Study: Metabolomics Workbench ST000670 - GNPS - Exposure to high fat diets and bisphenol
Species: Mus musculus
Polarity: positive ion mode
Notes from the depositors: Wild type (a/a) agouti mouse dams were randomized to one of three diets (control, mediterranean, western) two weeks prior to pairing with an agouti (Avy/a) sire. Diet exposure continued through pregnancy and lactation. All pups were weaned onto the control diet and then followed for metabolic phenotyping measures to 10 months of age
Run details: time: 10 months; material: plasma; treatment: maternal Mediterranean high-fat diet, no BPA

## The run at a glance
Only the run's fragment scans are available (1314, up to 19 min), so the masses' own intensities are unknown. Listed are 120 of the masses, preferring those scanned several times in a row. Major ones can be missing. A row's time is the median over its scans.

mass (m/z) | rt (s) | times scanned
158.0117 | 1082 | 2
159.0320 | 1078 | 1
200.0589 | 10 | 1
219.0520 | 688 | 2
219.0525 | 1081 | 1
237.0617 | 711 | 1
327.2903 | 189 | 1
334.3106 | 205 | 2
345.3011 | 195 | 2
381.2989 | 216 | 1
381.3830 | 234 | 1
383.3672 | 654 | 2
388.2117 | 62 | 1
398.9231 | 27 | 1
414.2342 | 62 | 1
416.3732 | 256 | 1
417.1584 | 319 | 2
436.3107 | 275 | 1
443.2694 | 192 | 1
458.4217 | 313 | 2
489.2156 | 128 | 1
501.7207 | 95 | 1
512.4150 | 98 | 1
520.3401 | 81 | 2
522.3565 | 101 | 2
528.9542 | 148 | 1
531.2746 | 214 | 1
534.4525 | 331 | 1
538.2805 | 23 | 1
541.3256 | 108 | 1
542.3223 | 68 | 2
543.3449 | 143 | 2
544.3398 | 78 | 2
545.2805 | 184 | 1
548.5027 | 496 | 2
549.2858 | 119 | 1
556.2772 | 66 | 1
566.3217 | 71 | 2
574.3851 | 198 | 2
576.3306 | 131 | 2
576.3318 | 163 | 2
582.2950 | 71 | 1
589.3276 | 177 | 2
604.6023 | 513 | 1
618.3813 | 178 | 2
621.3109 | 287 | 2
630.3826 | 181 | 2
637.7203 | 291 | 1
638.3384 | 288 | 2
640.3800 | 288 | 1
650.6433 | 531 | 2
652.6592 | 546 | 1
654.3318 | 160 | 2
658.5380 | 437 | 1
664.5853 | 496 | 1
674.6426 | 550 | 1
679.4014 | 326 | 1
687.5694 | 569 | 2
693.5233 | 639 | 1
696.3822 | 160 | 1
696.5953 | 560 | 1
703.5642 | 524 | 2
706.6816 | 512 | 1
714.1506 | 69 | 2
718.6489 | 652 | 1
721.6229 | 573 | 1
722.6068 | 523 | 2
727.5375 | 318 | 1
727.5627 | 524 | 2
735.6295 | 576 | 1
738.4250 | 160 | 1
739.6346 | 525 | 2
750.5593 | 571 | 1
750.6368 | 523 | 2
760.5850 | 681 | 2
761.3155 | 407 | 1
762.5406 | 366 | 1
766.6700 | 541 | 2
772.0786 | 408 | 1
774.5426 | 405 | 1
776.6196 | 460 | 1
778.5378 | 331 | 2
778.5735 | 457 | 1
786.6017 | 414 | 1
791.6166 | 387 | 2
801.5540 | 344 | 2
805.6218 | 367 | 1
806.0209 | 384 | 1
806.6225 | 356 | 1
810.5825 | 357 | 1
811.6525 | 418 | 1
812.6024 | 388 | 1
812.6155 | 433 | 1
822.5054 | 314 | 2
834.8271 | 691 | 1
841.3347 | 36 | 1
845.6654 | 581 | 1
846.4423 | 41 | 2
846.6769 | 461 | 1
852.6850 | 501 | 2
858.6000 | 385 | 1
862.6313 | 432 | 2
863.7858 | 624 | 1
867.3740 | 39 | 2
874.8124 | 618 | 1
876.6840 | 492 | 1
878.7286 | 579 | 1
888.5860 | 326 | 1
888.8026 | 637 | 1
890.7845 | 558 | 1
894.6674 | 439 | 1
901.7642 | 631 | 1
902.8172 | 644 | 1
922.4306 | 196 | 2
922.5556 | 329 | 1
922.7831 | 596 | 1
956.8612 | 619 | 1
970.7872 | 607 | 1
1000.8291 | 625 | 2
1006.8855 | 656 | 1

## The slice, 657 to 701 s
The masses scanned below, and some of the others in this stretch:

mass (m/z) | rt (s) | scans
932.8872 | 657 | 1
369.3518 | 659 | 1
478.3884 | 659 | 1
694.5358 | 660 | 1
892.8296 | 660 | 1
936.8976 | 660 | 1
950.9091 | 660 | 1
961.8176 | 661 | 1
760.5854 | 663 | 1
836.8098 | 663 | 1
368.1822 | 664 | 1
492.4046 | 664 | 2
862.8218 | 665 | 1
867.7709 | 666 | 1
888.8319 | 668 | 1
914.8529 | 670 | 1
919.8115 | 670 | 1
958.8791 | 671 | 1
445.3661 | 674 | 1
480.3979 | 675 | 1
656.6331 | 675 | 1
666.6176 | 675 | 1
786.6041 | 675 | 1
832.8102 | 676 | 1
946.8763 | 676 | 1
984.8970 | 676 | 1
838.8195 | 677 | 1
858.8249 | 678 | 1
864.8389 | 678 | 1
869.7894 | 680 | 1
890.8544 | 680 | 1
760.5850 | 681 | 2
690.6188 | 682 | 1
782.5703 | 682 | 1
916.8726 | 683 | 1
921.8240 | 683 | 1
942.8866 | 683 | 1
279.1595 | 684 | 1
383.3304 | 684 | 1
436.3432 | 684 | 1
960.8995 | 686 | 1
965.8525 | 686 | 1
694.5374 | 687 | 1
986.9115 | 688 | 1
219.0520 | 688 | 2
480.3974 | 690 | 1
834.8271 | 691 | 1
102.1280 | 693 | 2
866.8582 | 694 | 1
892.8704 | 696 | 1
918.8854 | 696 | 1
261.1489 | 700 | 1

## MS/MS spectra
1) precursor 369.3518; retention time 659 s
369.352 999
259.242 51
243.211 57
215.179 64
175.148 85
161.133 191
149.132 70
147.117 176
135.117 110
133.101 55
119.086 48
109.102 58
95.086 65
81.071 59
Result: Composition C27H45+; not identified further. (p = 1.00).
Peaks:
95.086: C7H11+
109.102: C8H13+
119.086: C9H11+
133.101: C10H13+
135.117: C10H15+
147.117: C11H15+
149.132: C11H17+
161.133: C12H17+
175.148: C13H19+
215.179: C16H23+
243.211: C18H27+
259.242: C19H31+
369.352: C27H45+ precursor

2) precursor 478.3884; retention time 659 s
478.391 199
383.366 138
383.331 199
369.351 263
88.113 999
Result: Ion formula probably C29H52NO4+.

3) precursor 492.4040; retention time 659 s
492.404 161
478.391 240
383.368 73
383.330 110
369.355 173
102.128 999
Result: Ion formula probably C30H54NO4+. (p = 0.50).
Peaks:
102.128: C6H16N+
383.330: C27H43O+
383.368: C28H47+
478.391: C29H52NO4+ (loss of CH2)
492.404: C30H54NO4+ precursor

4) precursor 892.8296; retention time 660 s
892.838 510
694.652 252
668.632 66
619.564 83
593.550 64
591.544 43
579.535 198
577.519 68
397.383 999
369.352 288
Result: Ion formula probably C56H110NO6+.
Peaks:
369.352: C27H45+
397.383: C29H49+
577.519: C37H69O4+
579.535: C37H71O4+
593.550: C38H73O4+
619.564: C40H75O4+
892.838: C56H110NO6+ precursor

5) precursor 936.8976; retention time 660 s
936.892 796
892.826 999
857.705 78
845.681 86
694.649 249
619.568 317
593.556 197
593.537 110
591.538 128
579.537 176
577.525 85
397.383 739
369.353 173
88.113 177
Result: Composition C59H118NO6+; not identified further. (p = 0.94). Likely class: Glycerolipids.
Peaks:
369.353: C27H45+
397.383: C29H49+
579.537: C37H71O4+
892.826: C56H110NO6+ (loss of C3H8)
936.892: C59H118NO6+ precursor

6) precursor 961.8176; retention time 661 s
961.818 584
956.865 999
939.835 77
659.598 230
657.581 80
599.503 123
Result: Ion formula probably C61H110NaO6+. Much of the strong signal is not assigned to this ion.

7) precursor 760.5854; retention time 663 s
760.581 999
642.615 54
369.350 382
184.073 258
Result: [M+H]+ of PC 34:1, C42H82NO8P (rule-based lipid annotation). Sum composition; the individual chains are not resolved.
Peaks:
184.073: C5H15NO4P+
369.350: C27H45+
760.581: C42H83NO8P+ precursor

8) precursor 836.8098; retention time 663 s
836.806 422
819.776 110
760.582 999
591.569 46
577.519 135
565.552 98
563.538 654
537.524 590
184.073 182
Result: Ion formula probably C53H106NO5+. (p = 0.89).
Peaks:
537.524: C35H69O3+
563.538: C37H71O3+
565.552: C37H73O3+
591.569: C39H75O3+
819.776: C53H103O5+ (loss of NH3)
836.806: C53H106NO5+ precursor

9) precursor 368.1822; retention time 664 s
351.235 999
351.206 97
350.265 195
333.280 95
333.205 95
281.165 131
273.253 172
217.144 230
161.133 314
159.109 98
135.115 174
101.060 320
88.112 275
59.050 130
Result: Small ions: 161.133 C12H17+, 101.060 C5H9O2+, 88.112 C5H14N+, 59.050 C3H7O+.

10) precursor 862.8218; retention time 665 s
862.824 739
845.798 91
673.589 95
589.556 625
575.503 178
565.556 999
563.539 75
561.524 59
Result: C55H104O5, [M+NH4]+: TG O-52:2 or an isomer (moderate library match).
Peaks:
565.556: C37H73O3+
589.556: C39H73O3+
862.824: C55H108NO5+ precursor

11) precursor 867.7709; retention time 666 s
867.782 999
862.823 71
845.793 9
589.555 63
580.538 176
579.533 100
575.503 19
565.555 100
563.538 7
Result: Appears at about the same time as scan 10, and the two masses fit one molecule, C55H104O5, as [M+NH4]+ there and [M+Na]+ here. Without that clue: Ion formula probably C53H103O8+.
Peaks:
563.538: C37H71O3+
565.555: C37H73O3+
579.533: C37H71O4+
589.555: C39H73O3+

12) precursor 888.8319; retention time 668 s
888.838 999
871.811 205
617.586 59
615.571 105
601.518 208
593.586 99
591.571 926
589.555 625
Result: Ion formula probably C57H110NO5+.
Peaks:
589.555: C39H73O3+
591.571: C39H75O3+
593.586: C39H77O3+
615.571: C41H75O3+
617.586: C41H77O3+
871.811: C57H107O5+ (loss of NH3)
888.838: C57H110NO5+ precursor

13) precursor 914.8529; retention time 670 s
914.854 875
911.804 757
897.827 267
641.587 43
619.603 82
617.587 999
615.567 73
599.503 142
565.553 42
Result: Ion formula probably C59H112NO5+.
Peaks:
565.553: C37H73O3+
615.567: C41H75O3+
617.587: C41H77O3+
619.603: C41H79O3+
641.587: C43H77O3+
897.827: C59H109O5+ (loss of NH3)
914.854: C59H112NO5+ precursor

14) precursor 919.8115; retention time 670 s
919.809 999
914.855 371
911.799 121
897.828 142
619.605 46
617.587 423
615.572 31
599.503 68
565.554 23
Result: Composition C59H108NaO5+; not identified further. Another ion of the same compound would help confirm this.

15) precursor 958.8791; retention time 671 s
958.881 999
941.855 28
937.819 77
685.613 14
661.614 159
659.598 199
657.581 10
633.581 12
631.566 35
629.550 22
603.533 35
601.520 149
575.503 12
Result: triacylglycerol; TG 58:3; C61H112O6; [M+NH4]+. Sum composition; the individual chains are not resolved.
Peaks:
575.503: C37H67O4+
601.520: C39H69O4+
603.533: C39H71O4+
629.550: C41H73O4+
631.566: C41H75O4+
633.581: C41H77O4+
657.581: C43H77O4+
659.598: C43H79O4+
661.614: C43H81O4+
685.613: C45H81O4+
941.855: C61H113O6+ (loss of NH3)
958.881: C61H116NO6+ precursor

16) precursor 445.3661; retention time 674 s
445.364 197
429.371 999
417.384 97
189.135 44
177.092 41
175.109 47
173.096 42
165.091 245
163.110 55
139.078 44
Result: Ion formula probably C29H49O3+. This scan alone may not settle the call.

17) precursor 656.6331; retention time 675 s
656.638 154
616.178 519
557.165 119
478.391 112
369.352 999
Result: CE 17:0, C44H78O2, [M+NH4]+; cholesteryl ester by its class-specific fragments.
Peaks:
369.352: C27H45+
656.638: C44H82NO2+ precursor

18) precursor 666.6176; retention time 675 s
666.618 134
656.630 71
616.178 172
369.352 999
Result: Level 3: CE 18:2 | C45H76O2 | [M+NH4]+.
Peaks:
369.352: C27H45+
666.618: C45H80NO2+ precursor

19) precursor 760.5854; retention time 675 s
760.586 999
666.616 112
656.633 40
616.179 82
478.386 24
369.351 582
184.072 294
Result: Lipid: PC 34:1 (C42H82NO8P, [M+H]+).
Peaks:
184.072: C5H15NO4P+
369.351: C27H45+
760.586: C42H83NO8P+ precursor

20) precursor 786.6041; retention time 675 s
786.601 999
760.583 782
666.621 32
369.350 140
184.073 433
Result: [M+H]+ of PC 36:2, C44H84NO8P (rule-based lipid annotation).
Peaks:
184.073: C5H15NO4P+
369.350: C27H45+
760.583: C42H83NO8P+ (loss of C2H2)
786.601: C44H85NO8P+ precursor

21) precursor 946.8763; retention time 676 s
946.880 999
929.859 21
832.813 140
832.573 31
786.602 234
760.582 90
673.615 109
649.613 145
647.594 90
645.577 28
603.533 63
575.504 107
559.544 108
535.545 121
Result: Composition C60H116NO6+; not identified further. (p = 0.93).
Peaks:
535.545: C36H71O2+
559.544: C38H71O2+
575.504: C37H67O4+
603.533: C39H71O4+
645.577: C42H77O4+
647.594: C42H79O4+
649.613: C42H81O4+
673.615: C44H81O4+
832.813: C54H106NO4+
946.880: C60H116NO6+ precursor

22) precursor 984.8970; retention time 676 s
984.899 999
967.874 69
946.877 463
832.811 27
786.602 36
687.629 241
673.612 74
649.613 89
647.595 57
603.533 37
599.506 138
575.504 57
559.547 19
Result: Composition C63H118NO6+; not identified further. (p = 0.99).
Peaks:
559.547: C38H71O2+
575.504: C37H67O4+
599.506: C39H67O4+
603.533: C39H71O4+
647.595: C42H79O4+
649.613: C42H81O4+
673.612: C44H81O4+
687.629: C45H83O4+
832.811: C54H106NO4+
946.877: C60H116NO6+ (loss of C3H2)
967.874: C63H115O6+ (loss of NH3)
984.899: C63H118NO6+ precursor

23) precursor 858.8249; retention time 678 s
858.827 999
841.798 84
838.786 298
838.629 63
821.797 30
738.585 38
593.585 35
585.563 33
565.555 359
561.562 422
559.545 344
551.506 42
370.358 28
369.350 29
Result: Ion formula probably C56H108NO4+. Another ion of the same compound would help confirm this. (p = 0.52).
Peaks:
369.350: C27H45+
551.506: C35H67O4+
559.545: C38H71O2+
561.562: C38H73O2+
565.555: C37H73O3+
585.563: C40H73O2+
593.585: C39H77O3+
841.798: C56H105O4+ (loss of NH3)
858.827: C56H108NO4+ precursor

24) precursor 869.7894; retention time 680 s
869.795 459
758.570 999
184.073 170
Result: Composition C55H106NaO5+; not identified further. Another ion of the same compound would help confirm this. Much of the strong signal is not assigned to this ion.

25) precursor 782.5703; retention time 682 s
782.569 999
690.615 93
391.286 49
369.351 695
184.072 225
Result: Ion formula probably C44H81NO8P+. (p = 0.77).
Peaks:
369.351: C27H45+
391.286: C24H39O4+
782.569: C44H81NO8P+ precursor

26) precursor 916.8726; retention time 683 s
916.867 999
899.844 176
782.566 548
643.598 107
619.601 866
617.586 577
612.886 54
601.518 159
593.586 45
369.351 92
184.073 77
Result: Ion formula probably C59H114NO5+.
Peaks:
369.351: C27H45+
593.586: C39H77O3+
617.586: C41H77O3+
619.601: C41H79O3+
643.598: C43H79O3+
899.844: C59H111O5+ (loss of NH3)
916.867: C59H114NO5+ precursor

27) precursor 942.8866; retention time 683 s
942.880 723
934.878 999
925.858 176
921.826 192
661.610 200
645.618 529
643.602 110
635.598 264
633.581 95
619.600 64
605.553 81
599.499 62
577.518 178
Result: Ion formula probably C61H116NO5+. (p = 0.80).
Peaks:
577.518: C37H69O4+
605.553: C39H73O4+
619.600: C41H79O3+
633.581: C41H77O4+
635.598: C41H79O4+
643.602: C43H79O3+
645.618: C43H81O3+
661.610: C43H81O4+
925.858: C61H113O5+ (loss of NH3)
942.880: C61H116NO5+ precursor

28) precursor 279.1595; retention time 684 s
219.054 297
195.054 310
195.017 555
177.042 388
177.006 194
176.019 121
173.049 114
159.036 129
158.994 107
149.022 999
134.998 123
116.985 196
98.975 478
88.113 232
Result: Ion C16H23O4+, likely [M+H]+ of C16H22O4; structure open. Much of the strong signal is not assigned to this ion.

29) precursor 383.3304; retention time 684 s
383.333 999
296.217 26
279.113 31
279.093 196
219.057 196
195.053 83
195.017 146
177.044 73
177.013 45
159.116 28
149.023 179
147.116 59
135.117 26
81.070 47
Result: Ion formula probably C27H43O+. This spectrum alone may not be enough to confirm it.

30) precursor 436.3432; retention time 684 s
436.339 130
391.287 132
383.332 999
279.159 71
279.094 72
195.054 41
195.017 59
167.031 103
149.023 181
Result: Composition C26H46NO4+; not identified further. This scan alone may not settle the call. Much of the strong signal is not assigned to this ion.

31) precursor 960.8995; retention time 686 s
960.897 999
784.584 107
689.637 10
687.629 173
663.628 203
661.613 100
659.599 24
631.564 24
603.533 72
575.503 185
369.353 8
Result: Lipid: TG 58:2 (C61H114O6, [M+NH4]+).
Peaks:
369.353: C27H45+
575.503: C37H67O4+
603.533: C39H71O4+
631.564: C41H75O4+
659.599: C43H79O4+
661.613: C43H81O4+
663.628: C43H83O4+
687.629: C45H83O4+
960.897: C61H118NO6+ precursor

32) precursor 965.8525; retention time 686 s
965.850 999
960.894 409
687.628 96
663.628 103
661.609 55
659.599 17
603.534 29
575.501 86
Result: Comes out with scan 31, and together they fit one molecule, C61H114O6, as [M+NH4]+ there and [M+Na]+ here. That would make the ion C61H114NaO6+.

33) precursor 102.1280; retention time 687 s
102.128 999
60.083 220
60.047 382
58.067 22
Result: Ion formula probably C6H16N+.

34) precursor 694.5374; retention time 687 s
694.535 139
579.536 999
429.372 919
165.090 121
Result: Ion formula probably C37H77NO8P+. (p = 0.86). Likely class: Glycerophospholipids. This scan alone may not settle the call.
Peaks:
165.090: C10H13O2+
694.535: C37H77NO8P+ precursor

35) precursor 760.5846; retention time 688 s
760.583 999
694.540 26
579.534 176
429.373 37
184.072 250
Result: [M+H]+ of PC 34:1, C42H82NO8P (rule-based lipid annotation).
Peaks:
184.072: C5H15NO4P+
579.534: C37H71O4+
694.540: C37H77NO8P+ (loss of C5H6)
760.583: C42H83NO8P+ precursor

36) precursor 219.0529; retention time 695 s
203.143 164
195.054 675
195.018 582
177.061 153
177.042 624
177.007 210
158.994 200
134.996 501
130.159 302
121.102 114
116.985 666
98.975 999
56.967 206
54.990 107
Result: Precursor loses C2H2O to 177.042.

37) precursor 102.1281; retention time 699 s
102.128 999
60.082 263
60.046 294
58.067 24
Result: Ion formula probably C6H16N+.

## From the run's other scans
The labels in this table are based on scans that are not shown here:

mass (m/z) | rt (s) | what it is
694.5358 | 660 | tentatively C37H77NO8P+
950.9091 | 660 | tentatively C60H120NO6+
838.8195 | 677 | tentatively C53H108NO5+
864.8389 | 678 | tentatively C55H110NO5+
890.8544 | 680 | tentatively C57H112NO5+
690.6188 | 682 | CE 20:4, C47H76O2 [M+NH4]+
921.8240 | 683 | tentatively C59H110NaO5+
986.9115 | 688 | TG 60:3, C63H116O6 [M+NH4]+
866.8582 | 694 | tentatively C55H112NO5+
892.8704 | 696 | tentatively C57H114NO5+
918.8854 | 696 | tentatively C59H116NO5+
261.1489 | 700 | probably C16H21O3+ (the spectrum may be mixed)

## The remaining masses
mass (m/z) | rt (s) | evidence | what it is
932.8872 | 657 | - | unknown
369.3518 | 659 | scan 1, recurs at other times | C27H45+ (perhaps background, or a peak's tail)
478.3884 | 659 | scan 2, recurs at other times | tentatively C29H52NO4+ (perhaps background, or a peak's tail)
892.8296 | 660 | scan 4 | tentatively C56H110NO6+
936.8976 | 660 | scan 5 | C59H118NO6+
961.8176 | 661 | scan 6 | tentatively C61H110NaO6+ (the spectrum may be mixed)
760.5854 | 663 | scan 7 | PC 34:1, C42H82NO8P [M+H]+
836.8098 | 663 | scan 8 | tentatively C53H106NO5+
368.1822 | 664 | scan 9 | unknown
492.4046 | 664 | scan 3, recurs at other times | tentatively C30H54NO4+ (perhaps background, or a peak's tail)
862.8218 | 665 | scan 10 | tentatively TG O-52:2 or an isomer, C55H104O5 [M+NH4]+
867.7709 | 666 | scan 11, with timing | tentatively C53H103O8+, though it may just be [M+Na]+ of the molecule that gives 862.8218 (tentatively TG O-52:2 or an isomer)
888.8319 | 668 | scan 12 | tentatively C57H110NO5+
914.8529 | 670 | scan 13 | tentatively C59H112NO5+
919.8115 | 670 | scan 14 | probably C59H108NaO5+
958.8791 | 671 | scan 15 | TG 58:3, C61H112O6 [M+NH4]+
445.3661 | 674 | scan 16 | tentatively C29H49O3+
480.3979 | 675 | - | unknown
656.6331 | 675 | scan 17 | CE 17:0, C44H78O2 [M+NH4]+
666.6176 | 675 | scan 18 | CE 18:2, C45H76O2 [M+NH4]+
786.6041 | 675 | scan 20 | PC 36:2, C44H84NO8P [M+H]+
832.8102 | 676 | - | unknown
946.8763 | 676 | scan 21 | C60H116NO6+
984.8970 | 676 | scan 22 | C63H118NO6+
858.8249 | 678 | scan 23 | tentatively C56H108NO4+
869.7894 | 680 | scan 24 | probably C55H106NaO5+ (the spectrum may be mixed)
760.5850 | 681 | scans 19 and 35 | PC 34:1, C42H82NO8P [M+H]+
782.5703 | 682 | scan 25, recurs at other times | tentatively C44H81NO8P+ (perhaps background, or a peak's tail)
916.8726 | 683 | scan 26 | tentatively C59H114NO5+
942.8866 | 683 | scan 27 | tentatively C61H116NO5+
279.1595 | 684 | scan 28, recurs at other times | probably C16H22O4 [M+H]+ (the spectrum may be mixed) (perhaps background, or a peak's tail)
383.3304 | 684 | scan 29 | tentatively C27H43O+
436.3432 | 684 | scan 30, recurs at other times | probably C26H46NO4+ (the spectrum may be mixed) (perhaps background, or a peak's tail)
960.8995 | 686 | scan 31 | TG 58:2, C61H114O6 [M+NH4]+
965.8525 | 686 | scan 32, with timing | probably [M+Na]+ of the molecule that gives 960.8995 (TG 58:2)
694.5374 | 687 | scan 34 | tentatively C37H77NO8P+
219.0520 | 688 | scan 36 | unknown
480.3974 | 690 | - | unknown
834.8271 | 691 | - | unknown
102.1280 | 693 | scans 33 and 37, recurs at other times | tentatively C6H16N+ (perhaps background, or a peak's tail)

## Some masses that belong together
- At 686 s, 2 masses probably come from one molecule, TG 58:2 (C61H114O6): 960.8995 [M+NH4]+ and 965.8525 [M+Na]+.